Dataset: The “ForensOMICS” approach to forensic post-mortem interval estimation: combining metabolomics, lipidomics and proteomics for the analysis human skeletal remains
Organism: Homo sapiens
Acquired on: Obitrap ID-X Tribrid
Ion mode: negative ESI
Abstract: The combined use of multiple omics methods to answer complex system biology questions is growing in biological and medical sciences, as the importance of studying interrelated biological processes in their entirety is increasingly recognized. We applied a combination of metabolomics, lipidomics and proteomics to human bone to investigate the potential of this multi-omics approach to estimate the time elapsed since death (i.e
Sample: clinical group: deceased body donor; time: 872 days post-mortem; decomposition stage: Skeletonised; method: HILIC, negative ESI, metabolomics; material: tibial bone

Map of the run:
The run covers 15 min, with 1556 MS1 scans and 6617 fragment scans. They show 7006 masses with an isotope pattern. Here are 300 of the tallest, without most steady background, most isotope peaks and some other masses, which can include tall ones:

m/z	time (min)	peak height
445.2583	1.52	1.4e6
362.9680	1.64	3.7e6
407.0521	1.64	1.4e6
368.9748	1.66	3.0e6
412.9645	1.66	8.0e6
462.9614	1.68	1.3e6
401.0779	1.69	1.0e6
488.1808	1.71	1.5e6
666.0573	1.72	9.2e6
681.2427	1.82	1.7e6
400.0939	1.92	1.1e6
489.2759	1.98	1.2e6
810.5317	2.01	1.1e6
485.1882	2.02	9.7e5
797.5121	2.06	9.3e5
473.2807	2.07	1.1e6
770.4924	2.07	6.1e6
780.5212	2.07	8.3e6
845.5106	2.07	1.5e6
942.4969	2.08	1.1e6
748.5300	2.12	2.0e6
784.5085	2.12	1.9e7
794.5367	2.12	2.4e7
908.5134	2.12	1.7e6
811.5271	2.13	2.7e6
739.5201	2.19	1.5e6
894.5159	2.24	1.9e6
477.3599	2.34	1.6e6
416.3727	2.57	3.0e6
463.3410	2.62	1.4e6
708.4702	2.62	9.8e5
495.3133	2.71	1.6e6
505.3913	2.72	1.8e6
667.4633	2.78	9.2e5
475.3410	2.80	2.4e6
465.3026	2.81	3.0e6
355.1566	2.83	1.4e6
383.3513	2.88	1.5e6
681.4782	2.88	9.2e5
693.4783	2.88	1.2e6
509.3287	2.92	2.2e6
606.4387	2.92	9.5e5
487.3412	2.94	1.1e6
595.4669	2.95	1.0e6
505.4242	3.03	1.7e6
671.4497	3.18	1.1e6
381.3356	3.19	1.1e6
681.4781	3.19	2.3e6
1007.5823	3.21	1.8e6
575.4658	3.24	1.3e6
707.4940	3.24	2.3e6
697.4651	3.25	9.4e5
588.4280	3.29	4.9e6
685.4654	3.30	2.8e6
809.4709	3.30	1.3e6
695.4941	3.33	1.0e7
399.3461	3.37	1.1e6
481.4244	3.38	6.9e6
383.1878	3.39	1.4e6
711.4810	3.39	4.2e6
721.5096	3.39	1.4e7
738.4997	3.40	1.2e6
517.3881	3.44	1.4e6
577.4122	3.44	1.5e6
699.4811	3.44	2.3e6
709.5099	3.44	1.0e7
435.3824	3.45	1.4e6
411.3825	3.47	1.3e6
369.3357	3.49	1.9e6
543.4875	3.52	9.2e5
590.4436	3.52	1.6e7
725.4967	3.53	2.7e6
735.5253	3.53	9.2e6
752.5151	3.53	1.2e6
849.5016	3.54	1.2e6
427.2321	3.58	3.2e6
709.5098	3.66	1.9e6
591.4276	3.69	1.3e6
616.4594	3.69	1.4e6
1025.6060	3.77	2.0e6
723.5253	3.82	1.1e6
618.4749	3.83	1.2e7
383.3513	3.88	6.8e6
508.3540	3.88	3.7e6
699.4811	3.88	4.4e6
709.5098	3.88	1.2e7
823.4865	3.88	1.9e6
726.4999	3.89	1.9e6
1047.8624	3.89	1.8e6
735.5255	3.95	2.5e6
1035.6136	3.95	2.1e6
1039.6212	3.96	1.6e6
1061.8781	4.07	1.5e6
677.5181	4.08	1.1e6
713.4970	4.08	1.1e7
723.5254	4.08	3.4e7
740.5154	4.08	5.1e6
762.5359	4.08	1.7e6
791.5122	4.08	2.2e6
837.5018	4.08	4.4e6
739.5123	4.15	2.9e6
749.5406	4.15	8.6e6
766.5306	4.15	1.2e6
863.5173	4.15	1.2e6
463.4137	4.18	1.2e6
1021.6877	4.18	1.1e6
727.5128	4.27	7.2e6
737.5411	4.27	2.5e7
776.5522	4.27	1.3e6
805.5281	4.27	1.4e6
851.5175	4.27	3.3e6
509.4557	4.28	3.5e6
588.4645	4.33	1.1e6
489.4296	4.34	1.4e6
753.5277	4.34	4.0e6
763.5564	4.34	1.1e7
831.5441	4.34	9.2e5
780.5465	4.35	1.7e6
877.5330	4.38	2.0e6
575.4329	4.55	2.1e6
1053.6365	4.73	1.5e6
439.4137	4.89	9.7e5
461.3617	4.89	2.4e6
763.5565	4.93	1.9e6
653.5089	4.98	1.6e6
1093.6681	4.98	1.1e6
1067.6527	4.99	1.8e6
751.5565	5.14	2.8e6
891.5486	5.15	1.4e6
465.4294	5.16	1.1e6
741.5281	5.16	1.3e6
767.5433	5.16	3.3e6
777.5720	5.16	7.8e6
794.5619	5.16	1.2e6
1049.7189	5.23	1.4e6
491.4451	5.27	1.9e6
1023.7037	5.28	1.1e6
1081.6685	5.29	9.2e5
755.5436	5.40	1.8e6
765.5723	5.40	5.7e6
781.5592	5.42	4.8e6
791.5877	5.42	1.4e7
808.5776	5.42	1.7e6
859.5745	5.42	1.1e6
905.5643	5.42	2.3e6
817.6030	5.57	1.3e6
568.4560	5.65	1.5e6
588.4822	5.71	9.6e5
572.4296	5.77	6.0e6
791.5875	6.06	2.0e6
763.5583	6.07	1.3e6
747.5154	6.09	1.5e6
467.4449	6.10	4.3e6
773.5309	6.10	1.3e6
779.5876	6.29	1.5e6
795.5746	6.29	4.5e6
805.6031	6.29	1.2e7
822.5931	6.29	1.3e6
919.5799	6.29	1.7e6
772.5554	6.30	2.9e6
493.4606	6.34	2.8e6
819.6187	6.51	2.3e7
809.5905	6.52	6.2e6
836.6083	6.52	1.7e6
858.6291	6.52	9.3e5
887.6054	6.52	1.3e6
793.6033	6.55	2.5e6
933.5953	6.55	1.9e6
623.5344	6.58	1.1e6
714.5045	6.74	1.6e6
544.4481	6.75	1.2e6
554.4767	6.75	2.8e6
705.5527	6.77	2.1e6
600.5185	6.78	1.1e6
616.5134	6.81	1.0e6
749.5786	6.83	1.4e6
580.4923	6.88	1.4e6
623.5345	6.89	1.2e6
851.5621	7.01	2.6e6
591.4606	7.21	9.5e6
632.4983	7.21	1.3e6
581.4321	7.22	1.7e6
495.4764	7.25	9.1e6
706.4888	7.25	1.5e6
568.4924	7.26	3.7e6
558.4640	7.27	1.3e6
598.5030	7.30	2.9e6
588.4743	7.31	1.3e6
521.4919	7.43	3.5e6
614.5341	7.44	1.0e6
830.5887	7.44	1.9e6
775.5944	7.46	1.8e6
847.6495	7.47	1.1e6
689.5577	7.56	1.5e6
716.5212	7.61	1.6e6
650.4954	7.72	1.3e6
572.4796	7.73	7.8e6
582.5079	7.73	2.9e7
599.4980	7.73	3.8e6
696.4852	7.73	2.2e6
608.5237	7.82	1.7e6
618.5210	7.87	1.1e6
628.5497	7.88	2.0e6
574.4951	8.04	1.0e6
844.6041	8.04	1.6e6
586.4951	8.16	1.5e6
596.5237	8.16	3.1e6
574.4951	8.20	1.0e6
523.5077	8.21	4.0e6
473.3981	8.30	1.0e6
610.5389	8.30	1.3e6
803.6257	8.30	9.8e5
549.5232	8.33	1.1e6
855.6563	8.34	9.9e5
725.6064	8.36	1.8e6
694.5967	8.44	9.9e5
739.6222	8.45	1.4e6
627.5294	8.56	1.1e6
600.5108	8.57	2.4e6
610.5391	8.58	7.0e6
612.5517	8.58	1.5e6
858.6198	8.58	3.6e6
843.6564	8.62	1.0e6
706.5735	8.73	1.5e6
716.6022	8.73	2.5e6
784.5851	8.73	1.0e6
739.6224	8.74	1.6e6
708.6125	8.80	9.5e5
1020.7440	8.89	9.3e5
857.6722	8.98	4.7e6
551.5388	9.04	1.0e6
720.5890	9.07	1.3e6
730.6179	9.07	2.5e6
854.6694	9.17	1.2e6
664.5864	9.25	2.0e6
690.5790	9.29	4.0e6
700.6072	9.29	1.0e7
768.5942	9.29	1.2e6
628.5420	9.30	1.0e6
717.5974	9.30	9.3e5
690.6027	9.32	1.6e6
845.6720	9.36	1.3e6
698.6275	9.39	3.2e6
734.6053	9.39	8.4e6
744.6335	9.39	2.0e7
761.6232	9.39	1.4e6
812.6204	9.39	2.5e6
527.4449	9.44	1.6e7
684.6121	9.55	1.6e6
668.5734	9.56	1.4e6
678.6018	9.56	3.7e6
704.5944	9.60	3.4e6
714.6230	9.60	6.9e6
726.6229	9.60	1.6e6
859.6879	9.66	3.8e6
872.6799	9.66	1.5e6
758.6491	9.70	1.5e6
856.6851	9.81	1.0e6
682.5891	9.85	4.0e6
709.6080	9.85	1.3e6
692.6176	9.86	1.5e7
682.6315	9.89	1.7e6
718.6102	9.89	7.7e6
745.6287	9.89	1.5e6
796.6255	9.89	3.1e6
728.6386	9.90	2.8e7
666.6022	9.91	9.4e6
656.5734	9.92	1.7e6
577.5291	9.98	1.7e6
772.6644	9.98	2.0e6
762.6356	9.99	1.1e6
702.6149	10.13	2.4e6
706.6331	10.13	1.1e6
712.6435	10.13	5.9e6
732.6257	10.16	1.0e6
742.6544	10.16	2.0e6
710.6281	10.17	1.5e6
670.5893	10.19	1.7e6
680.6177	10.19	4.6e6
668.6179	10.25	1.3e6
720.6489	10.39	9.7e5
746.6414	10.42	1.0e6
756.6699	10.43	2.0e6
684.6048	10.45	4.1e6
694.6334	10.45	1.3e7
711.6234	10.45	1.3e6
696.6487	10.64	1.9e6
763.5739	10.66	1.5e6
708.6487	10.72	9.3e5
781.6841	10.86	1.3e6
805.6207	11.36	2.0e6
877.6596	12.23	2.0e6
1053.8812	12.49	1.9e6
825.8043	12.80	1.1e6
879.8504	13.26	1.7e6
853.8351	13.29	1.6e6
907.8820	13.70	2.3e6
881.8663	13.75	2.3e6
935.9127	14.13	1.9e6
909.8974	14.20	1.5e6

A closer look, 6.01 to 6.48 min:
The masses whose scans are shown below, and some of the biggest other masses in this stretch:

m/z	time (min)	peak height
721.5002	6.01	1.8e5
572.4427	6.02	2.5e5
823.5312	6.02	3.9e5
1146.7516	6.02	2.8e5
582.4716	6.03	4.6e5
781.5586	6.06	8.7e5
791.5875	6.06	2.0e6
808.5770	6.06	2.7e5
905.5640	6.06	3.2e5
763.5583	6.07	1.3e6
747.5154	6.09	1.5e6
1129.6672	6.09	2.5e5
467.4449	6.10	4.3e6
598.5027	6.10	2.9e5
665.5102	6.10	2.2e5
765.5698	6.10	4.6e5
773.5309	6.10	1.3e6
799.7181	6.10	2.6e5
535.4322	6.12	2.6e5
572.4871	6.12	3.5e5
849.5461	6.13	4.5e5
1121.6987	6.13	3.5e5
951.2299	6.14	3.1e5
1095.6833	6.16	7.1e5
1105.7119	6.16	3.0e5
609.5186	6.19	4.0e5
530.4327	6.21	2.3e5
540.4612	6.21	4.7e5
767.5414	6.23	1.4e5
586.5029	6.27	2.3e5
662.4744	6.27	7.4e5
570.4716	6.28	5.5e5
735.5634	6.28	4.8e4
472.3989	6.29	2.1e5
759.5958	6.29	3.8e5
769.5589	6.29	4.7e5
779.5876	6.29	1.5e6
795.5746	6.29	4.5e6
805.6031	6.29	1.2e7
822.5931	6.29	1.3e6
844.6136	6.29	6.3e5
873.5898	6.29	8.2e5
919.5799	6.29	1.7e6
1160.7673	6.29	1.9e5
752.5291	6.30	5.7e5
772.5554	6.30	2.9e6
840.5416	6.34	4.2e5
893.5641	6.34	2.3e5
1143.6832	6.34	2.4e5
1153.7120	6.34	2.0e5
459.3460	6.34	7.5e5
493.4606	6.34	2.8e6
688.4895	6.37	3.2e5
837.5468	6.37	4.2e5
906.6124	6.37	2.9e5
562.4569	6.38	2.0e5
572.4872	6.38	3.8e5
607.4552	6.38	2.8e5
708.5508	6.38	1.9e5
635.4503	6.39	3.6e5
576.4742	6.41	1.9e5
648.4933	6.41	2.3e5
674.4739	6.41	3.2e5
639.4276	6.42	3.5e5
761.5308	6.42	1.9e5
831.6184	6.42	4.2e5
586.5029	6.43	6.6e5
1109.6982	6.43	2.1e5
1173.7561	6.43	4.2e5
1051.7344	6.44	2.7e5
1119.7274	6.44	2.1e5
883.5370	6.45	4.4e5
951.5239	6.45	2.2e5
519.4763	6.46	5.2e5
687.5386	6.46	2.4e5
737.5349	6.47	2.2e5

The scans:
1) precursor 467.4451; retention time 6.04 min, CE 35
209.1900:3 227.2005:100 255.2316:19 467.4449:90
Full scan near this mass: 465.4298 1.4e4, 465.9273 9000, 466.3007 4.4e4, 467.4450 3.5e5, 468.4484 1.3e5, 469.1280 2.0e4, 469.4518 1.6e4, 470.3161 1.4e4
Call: C30H59O3-; most likely C30H60O3 as [M-H]-. No structure assigned. Likely class: Fatty Acyls.
Chance of each structure for C30H60O3 [M-H]-: 16-hydroxyhexadecyl tetradecanoate, CCCCCCCCCCCCCC(=O)OCCCCCCCCCCCCCCCCO, p=0.07 | 2-hydroxyhexadecyl tetradecanoate, CCCCCCCCCCCCCCC(O)COC(=O)CCCCCCCCCCCCC, p=0.04 | not listed, p=0.89
Fragment ions: 227.2005 C14H27O2- | 255.2316 C16H31O2- | 467.4449 C30H59O3- (precursor)

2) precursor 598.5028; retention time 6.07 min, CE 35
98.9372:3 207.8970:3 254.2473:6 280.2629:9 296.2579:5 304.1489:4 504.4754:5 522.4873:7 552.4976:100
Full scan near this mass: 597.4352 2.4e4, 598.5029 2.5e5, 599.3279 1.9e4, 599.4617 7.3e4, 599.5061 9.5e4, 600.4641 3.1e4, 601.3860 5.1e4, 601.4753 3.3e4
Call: Ion formula C35H68NO6-; adduct and structure open.
Fragment ions: 254.2473 C16H32NO- | 280.2629 C18H34NO- | 296.2579 C18H34NO2- | 504.4754 C33H62NO2- (C2H6O4 lost) | 522.4873 C33H64NO3- (C2H4O3 lost) | 552.4976 C34H66NO4- (CH2O2 lost)

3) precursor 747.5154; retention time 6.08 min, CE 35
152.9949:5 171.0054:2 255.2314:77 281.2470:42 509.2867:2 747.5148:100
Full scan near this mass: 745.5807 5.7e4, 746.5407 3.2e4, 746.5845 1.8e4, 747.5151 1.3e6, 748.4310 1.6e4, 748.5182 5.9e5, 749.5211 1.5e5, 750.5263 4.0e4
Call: phosphatidylglycerol (or its isomer BMP); PG 16:0_18:1; C40H77O10P; [M-H]-.
Fragment ions: 152.9949 C3H6O5P- | 255.2314 C16H31O2- | 281.2470 C18H33O2- | 747.5148 C40H76O10P- (precursor)

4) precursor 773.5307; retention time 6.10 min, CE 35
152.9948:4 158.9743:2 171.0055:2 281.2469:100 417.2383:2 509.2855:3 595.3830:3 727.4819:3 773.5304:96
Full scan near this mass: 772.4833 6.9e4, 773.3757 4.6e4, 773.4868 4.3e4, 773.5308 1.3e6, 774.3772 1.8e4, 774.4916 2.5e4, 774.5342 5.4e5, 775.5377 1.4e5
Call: The fragments point to phosphatidylglycerol (or its isomer BMP): PG 18:1_18:1, C42H79O10P, [M-H]-. Chain lengths come from the fragments; sn-positions and double-bond positions are open.
Fragment ions: 281.2469 C18H33O2- | 773.5304 C42H78O10P- (precursor)

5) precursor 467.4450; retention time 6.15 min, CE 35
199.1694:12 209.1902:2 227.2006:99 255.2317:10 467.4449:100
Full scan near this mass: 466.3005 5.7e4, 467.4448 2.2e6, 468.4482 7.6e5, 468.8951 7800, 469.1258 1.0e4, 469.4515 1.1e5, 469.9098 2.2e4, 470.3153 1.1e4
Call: C30H59O3-; most likely C30H60O3 as [M-H]-. No structure assigned. Likely class: Fatty Acyls.
Chance of each structure for C30H60O3 [M-H]-: 16-hydroxyhexadecyl tetradecanoate, CCCCCCCCCCCCCC(=O)OCCCCCCCCCCCCCCCCO, p=0.07 | 2-hydroxyhexadecyl tetradecanoate, CCCCCCCCCCCCCCC(O)COC(=O)CCCCCCCCCCCCC, p=0.04 | not listed, p=0.89
Fragment ions: 199.1694 C12H23O2- | 227.2006 C14H27O2- | 255.2317 C16H31O2- | 467.4449 C30H59O3- (precursor)

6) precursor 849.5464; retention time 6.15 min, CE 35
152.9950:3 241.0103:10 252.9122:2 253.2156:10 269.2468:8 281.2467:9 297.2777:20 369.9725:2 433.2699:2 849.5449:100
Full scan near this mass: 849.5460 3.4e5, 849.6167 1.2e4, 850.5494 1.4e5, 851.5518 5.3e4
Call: Lipid: PI 35:1 (C44H83O13P, [M-H]-).
Fragment ions: 152.9950 C3H6O5P- | 241.0103 C6H10O8P- | 253.2156 C16H29O2- | 269.2468 C17H33O2- | 281.2467 C18H33O2- | 297.2777 C19H37O2- | 433.2699 C22H42O6P- | 849.5449 C44H82O13P- (precursor)

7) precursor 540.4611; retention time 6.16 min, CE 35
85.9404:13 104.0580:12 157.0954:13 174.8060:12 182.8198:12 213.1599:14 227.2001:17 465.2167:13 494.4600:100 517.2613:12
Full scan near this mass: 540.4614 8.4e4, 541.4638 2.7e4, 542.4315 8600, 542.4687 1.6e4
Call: Ion formula probably C32H62NO5-.

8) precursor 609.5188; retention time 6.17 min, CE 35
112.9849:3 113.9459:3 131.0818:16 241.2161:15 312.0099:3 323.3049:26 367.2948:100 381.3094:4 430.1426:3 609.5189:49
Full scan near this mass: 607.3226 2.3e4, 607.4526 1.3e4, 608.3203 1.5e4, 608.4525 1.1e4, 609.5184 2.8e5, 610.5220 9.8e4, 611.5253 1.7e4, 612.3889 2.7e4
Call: Ion formula C36H69N2O5-; adduct and structure open. Likely class: Carboxylic acids and derivatives.
Fragment ions: 131.0818 C5H11N2O2- | 241.2161 C15H29O2- | 323.3049 C20H39N2O- | 367.2948 C21H39N2O3- | 609.5189 C36H69N2O5- (precursor)

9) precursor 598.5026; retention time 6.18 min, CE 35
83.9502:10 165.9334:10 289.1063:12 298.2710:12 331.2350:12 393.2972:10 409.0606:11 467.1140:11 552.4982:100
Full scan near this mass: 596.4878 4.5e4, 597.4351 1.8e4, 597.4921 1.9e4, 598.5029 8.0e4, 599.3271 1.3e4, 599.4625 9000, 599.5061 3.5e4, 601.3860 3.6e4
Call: Ion formula probably C35H68NO6-.
Fragment ions: 552.4982 C34H66NO4- (CH2O2 lost)

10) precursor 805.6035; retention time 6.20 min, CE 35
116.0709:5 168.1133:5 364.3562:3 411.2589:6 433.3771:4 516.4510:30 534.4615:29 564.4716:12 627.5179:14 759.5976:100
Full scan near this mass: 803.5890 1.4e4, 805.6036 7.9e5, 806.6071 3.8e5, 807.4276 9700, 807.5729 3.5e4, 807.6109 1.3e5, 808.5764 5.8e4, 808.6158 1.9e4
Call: Ion formula probably C45H81N4O8-.
Fragment ions: 116.0709 C5H10NO2- | 168.1133 C8H14N3O- | 411.2589 C20H35N4O5- | 516.4510 C32H58N3O2- | 534.4615 C32H60N3O3- | 564.4716 C33H62N3O4- | 759.5976 C44H79N4O6- (CH2O2 lost)

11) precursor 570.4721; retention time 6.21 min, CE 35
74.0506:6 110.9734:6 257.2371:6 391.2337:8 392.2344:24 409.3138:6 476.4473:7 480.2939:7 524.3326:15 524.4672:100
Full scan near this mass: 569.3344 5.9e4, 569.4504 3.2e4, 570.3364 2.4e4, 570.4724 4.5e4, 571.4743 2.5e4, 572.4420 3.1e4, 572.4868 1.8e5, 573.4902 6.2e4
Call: Ion formula probably C33H64NO6-.
Fragment ions: 524.4672 C32H62NO4- (CH2O2 lost)

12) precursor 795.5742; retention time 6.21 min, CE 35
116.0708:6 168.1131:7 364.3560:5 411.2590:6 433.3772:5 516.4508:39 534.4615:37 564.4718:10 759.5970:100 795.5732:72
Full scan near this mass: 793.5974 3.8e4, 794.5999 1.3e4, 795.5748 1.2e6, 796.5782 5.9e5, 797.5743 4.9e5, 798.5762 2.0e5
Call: Comes out with scan 10, and together they fit one molecule, C44H80N4O6, as [M+HCOO]- there and [M+Cl]- here. Going by this scan only: Losses from the precursor: HCl to 759.5970. No formula scored well. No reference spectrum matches.

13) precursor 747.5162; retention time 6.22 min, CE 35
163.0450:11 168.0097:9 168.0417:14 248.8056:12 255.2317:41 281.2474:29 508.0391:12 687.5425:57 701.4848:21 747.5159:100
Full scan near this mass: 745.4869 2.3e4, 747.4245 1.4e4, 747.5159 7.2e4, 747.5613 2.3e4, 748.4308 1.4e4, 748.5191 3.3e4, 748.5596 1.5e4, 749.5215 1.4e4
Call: Ion formula probably C40H76O10P-.

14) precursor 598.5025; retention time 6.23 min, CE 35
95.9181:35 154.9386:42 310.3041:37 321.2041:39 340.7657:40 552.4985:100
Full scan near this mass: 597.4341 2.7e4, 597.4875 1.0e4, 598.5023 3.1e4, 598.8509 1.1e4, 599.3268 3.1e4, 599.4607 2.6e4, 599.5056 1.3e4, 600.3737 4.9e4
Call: Ion formula probably C35H68NO6-. Much of the strong signal is not assigned to this ion.

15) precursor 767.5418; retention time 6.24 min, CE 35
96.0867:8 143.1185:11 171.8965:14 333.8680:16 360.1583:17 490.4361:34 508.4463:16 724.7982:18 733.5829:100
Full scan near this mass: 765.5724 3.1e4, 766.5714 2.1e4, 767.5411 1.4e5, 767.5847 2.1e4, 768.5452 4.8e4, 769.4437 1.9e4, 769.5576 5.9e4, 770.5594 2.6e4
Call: Ion formula probably C40H80O11P-. Much of the strong signal is not assigned to this ion.

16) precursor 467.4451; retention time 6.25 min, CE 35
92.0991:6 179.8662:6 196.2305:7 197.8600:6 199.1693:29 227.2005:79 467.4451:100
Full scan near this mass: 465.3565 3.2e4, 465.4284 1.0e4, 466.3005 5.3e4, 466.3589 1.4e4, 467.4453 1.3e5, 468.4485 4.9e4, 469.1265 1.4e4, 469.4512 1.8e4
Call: Ion formula probably C30H59O3-.
Chance of each structure for C30H60O3 [M-H]-: 7-hydroxyoctadecyl dodecanoate, CCCCCCCCCCCC(=O)OCCCCCCC(O)CCCCCCCCCCC, p=0.22 | 12-hydroxyoctadecyl dodecanoate, CCCCCCCCCCCC(=O)OCCCCCCCCCCCC(O)CCCCCC, p=0.08 | not listed, p=0.70
Fragment ions: 199.1693 C12H23O2- | 227.2005 C14H27O2- | 467.4451 C30H59O3- (precursor)

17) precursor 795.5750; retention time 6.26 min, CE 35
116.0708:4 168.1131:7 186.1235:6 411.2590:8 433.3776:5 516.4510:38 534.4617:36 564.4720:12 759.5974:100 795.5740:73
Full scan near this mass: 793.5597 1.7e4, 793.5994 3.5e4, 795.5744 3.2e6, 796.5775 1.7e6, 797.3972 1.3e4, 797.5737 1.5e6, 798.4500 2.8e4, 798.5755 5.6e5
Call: Comes out with scan 10, and together they fit one molecule, C44H80N4O6, as [M+HCOO]- there and [M+Cl]- here. From this scan alone: Losses from the precursor: HCl to 759.5974. No formula scored well. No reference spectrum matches.

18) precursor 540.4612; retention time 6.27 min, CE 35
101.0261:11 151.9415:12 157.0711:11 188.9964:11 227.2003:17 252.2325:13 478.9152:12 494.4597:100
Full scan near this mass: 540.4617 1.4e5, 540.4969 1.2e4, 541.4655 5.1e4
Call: Ion formula probably C32H62NO5-.

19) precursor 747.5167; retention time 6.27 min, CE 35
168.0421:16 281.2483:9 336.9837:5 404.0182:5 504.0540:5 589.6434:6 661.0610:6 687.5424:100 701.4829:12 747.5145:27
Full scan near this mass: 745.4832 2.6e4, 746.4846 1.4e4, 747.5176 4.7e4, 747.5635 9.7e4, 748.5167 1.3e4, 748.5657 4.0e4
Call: Ion formula C40H76O10P-; adduct and structure open. This scan alone may not settle the call. The spectrum may be mixed.

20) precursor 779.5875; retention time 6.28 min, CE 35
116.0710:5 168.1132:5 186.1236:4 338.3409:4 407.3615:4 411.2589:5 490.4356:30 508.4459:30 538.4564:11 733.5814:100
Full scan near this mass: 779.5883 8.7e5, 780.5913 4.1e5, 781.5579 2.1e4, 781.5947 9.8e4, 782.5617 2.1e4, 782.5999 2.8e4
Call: Losses from the precursor: CH2O2 to 733.5814. No formula scored well. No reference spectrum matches.

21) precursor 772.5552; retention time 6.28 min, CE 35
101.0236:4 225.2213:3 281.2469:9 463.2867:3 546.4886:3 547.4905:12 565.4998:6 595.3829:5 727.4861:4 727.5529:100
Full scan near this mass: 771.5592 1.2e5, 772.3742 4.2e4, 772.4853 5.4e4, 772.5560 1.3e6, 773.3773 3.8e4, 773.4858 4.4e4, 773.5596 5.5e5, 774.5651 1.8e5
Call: Ion formula C42H78NO11-; adduct and structure open. Much of the strong signal is not assigned to this ion.

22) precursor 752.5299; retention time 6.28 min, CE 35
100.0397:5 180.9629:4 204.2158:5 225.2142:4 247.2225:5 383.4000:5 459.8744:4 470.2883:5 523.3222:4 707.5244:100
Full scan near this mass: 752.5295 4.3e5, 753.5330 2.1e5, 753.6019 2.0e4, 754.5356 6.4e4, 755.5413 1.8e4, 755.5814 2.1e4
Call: Ion formula C42H74NO10-; adduct and structure open. This scan alone may not settle the call. Much of the strong signal is not assigned to this ion.

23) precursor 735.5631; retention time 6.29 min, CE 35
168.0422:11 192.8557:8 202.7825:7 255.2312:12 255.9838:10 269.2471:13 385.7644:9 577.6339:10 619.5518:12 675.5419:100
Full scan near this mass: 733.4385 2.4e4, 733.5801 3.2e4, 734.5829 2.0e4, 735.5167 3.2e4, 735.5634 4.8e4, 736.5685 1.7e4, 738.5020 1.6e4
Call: Level 3: SM 33:0;O2 | C38H79N2O6P | [M+HCOO]-.
Fragment ions: 168.0422 C4H11NO4P- | 255.2312 C16H31O2- | 269.2471 C17H33O2- | 619.5518 C35H76N2O4P- (C4H4O4 lost) | 675.5419 C37H76N2O6P- (C2H4O2 lost)

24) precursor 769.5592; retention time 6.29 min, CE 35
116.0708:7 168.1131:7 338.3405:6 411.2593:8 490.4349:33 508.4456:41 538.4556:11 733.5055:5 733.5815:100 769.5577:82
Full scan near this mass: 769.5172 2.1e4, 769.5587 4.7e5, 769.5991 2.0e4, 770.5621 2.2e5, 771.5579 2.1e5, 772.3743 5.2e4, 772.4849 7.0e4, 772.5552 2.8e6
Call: Losses from the precursor: HCl to 733.5815. No formula scored well. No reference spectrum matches.

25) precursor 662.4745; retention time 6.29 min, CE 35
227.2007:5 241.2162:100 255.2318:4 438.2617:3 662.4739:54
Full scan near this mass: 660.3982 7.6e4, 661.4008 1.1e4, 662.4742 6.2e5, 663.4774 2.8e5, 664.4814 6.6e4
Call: [M-H]- of PE 15:0_15:0, C35H70NO8P (rule-based lipid annotation).
Fragment ions: 227.2007 C14H27O2- | 241.2162 C15H29O2- | 662.4739 C35H69NO8P- (precursor)

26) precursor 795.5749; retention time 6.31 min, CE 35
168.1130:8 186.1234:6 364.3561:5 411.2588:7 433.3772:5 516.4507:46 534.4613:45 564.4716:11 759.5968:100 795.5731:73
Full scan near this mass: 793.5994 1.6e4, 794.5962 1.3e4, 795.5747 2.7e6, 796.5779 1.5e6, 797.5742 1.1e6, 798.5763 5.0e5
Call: Comes out with scan 10, and the two masses fit one molecule, C44H80N4O6, as [M+HCOO]- there and [M+Cl]- here. From this scan alone: Losses from the precursor: HCl to 759.5968. No formula scored well. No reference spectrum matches.

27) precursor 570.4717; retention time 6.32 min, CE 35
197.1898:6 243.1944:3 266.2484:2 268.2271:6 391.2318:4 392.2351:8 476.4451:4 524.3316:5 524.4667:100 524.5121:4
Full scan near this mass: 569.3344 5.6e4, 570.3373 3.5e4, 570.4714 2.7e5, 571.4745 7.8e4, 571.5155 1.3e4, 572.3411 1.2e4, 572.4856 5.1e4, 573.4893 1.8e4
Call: Ion formula probably C33H64NO6-.
Fragment ions: 197.1898 C13H25O- | 268.2271 C16H30NO2- | 476.4451 C31H58NO2- (C2H6O4 lost) | 524.4667 C32H62NO4- (CH2O2 lost)

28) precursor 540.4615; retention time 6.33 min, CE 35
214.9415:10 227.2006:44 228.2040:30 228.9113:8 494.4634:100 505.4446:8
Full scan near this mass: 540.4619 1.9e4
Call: Ion formula probably C32H62NO5-.

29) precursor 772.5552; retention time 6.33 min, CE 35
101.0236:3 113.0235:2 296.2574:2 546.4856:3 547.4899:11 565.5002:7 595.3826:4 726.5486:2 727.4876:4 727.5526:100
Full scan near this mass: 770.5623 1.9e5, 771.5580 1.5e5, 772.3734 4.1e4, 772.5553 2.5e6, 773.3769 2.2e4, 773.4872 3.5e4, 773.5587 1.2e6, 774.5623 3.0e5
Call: Ion formula C42H78NO11-; adduct and structure open. Much of the strong signal is not assigned to this ion.

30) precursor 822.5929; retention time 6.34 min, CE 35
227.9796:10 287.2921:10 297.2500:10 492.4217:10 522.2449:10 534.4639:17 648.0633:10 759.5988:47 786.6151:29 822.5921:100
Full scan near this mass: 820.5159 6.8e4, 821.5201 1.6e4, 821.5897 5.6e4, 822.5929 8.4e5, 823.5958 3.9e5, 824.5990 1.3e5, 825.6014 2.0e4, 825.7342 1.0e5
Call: Comes out with scan 10, and together they fit one molecule, C44H80N4O6, as [M+HCOO]- there and [M+NO3]- here. Going by this scan only: Losses from the precursor: HCl to 786.6151. No formula scored well. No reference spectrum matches.

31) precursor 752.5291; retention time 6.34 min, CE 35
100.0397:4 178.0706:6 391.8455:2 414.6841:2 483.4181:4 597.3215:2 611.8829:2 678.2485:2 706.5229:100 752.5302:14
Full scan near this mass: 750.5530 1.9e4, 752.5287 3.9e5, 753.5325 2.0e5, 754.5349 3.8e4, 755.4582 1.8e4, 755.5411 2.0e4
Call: Ion formula C42H74NO10-; adduct and structure open. Likely class: Prenol lipids.
Fragment ions: 100.0397 C4H6NO2- | 178.0706 C6H12NO5- | 483.4181 C33H55O2- | 706.5229 C41H72NO8- (CH2O2 lost) | 752.5302 C42H74NO10- (precursor)

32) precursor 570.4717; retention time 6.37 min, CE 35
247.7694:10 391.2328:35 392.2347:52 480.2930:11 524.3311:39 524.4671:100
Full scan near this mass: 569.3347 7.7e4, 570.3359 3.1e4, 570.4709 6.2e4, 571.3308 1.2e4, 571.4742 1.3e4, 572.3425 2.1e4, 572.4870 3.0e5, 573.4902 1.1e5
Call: Ion formula probably C33H64NO6-. Much of the strong signal is not assigned to this ion.

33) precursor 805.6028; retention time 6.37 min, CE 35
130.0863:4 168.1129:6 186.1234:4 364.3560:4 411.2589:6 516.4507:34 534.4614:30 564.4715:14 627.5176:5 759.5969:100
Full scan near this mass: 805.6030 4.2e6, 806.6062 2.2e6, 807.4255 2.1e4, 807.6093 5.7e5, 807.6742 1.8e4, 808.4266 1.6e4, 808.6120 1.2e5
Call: Ion formula probably C45H81N4O8-.
Fragment ions: 130.0863 C6H12NO2- | 168.1129 C8H14N3O- | 186.1234 C8H16N3O2- | 364.3560 C24H46NO- | 411.2589 C20H35N4O5- | 516.4507 C32H58N3O2- | 534.4614 C32H60N3O3- | 564.4715 C33H62N3O4- | 759.5969 C44H79N4O6- (CH2O2 lost)

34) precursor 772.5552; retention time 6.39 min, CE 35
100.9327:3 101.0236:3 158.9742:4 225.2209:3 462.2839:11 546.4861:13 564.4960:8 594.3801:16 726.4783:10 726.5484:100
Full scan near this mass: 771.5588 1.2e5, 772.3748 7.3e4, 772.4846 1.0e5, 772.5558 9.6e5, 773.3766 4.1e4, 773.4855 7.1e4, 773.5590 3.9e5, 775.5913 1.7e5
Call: Ion formula C42H78NO11-; adduct and structure open. Likely class: Sphingolipids.
Fragment ions: 546.4861 C35H64NO3- | 564.4960 C35H66NO4- | 726.5484 C41H76NO9- (CH2O2 lost)

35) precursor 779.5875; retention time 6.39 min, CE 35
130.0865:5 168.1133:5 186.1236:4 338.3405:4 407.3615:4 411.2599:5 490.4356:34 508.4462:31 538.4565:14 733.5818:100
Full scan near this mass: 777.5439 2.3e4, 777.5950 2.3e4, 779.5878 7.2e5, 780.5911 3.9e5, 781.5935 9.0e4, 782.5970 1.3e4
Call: Losses from the precursor: CH2O2 to 733.5818. No formula scored well. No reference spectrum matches.

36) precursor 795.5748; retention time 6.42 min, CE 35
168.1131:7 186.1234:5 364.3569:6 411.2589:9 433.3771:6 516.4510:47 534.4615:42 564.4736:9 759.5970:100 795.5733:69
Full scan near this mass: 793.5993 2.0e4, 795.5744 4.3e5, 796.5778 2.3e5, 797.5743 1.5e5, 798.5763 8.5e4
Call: This mass peaks at the same time as that of scan 10, and together they fit one molecule, C44H80N4O6, as [M+HCOO]- there and [M+Cl]- here. From this scan alone: Losses from the precursor: HCl to 759.5970. No formula scored well. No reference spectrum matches.

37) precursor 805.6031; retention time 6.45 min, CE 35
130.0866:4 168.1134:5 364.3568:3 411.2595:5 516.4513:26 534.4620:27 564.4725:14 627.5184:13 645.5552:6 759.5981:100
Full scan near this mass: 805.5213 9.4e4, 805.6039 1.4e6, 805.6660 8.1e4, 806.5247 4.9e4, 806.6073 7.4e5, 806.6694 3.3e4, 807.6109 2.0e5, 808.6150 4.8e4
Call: Ion formula probably C45H81N4O8-.
Fragment ions: 168.1134 C8H14N3O- | 411.2595 C20H35N4O5- | 516.4513 C32H58N3O2- | 534.4620 C32H60N3O3- | 564.4725 C33H62N3O4- | 645.5552 C40H73N2O4- (C5H8N2O4 lost) | 759.5981 C44H79N4O6- (CH2O2 lost)

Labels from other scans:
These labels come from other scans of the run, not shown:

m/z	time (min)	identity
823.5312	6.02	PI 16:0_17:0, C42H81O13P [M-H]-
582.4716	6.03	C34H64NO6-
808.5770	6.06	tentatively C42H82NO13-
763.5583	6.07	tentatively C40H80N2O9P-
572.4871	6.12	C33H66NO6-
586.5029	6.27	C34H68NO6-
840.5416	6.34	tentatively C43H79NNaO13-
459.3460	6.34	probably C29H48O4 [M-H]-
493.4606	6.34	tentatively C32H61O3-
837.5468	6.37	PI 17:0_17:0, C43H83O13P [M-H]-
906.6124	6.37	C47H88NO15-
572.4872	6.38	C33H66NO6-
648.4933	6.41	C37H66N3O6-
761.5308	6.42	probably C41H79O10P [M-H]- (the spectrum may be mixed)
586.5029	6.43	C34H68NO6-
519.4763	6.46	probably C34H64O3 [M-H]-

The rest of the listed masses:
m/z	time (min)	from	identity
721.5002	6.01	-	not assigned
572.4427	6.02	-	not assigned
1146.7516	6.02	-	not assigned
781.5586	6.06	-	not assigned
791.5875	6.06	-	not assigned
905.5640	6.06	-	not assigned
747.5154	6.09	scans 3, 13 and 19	PG 16:0_18:1 or its isomer BMP, C40H77O10P [M-H]-
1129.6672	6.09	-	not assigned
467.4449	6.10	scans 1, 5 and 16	probably C30H60O3 [M-H]-
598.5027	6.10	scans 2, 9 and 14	C35H68NO6-
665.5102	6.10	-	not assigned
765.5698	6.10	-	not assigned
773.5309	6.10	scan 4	PG 18:1_18:1 or its isomer BMP, C42H79O10P [M-H]-
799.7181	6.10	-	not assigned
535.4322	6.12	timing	probably [M-H+HCOONa]- of the molecule that gives 467.4449 (C30H60O3)
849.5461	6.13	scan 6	PI 35:1, C44H83O13P [M-H]-
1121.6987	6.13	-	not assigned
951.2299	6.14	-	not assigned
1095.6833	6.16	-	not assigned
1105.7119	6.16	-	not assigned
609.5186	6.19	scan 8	C36H69N2O5-
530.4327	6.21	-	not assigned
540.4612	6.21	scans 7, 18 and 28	tentatively C32H62NO5-
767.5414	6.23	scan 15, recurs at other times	tentatively C40H80O11P- (the spectrum may be mixed) (perhaps background, or a peak's tail)
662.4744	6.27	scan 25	PE 15:0_15:0, C35H70NO8P [M-H]-
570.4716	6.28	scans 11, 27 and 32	tentatively C33H64NO6-
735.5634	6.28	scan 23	SM 33:0;O2, C38H79N2O6P [M+HCOO]-
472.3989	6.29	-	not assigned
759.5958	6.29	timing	probably [M-H]- of the molecule that gives 805.6031 (tentatively C44H80N4O6)
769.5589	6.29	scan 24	not assigned
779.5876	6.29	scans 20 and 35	not assigned
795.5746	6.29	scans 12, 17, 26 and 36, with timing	probably [M+Cl]- of the molecule that gives 805.6031 (tentatively C44H80N4O6)
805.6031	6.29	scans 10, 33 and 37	tentatively C45H81N4O8-, which with 759.5958, 795.5746, 822.5931 and 873.5898 fits [M+HCOO]- of C44H80N4O6
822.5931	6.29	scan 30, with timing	probably [M+NO3]- of the molecule that gives 805.6031 (tentatively C44H80N4O6)
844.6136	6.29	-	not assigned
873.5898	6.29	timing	probably [M+HCOO+HCOONa]- of the molecule that gives 805.6031 (tentatively C44H80N4O6)
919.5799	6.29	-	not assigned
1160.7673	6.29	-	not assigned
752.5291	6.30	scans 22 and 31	probably C42H74NO10- (the spectrum may be mixed)
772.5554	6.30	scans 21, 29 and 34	probably C42H78NO11- (the spectrum may be mixed)
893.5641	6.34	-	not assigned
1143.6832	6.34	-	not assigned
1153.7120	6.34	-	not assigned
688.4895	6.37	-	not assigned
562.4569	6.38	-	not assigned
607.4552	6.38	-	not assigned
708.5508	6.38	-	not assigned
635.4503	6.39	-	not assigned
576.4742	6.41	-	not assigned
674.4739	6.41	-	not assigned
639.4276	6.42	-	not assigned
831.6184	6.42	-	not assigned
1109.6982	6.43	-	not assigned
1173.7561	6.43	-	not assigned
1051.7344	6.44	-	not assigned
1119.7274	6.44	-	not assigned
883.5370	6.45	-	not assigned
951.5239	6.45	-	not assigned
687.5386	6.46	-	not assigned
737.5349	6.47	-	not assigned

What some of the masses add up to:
- At 6.10 min, 2 masses probably come from one molecule, C30H60O3: 467.4449 [M-H]- and 535.4322 [M-H+HCOONa]-.
- At 6.29 min, 5 masses probably come from one molecule, C44H80N4O6: 805.6031 [M+HCOO]-, 759.5958 [M-H]-, 795.5746 [M+Cl]-, 822.5931 [M+NO3]- and 873.5898 [M+HCOO+HCOONa]-.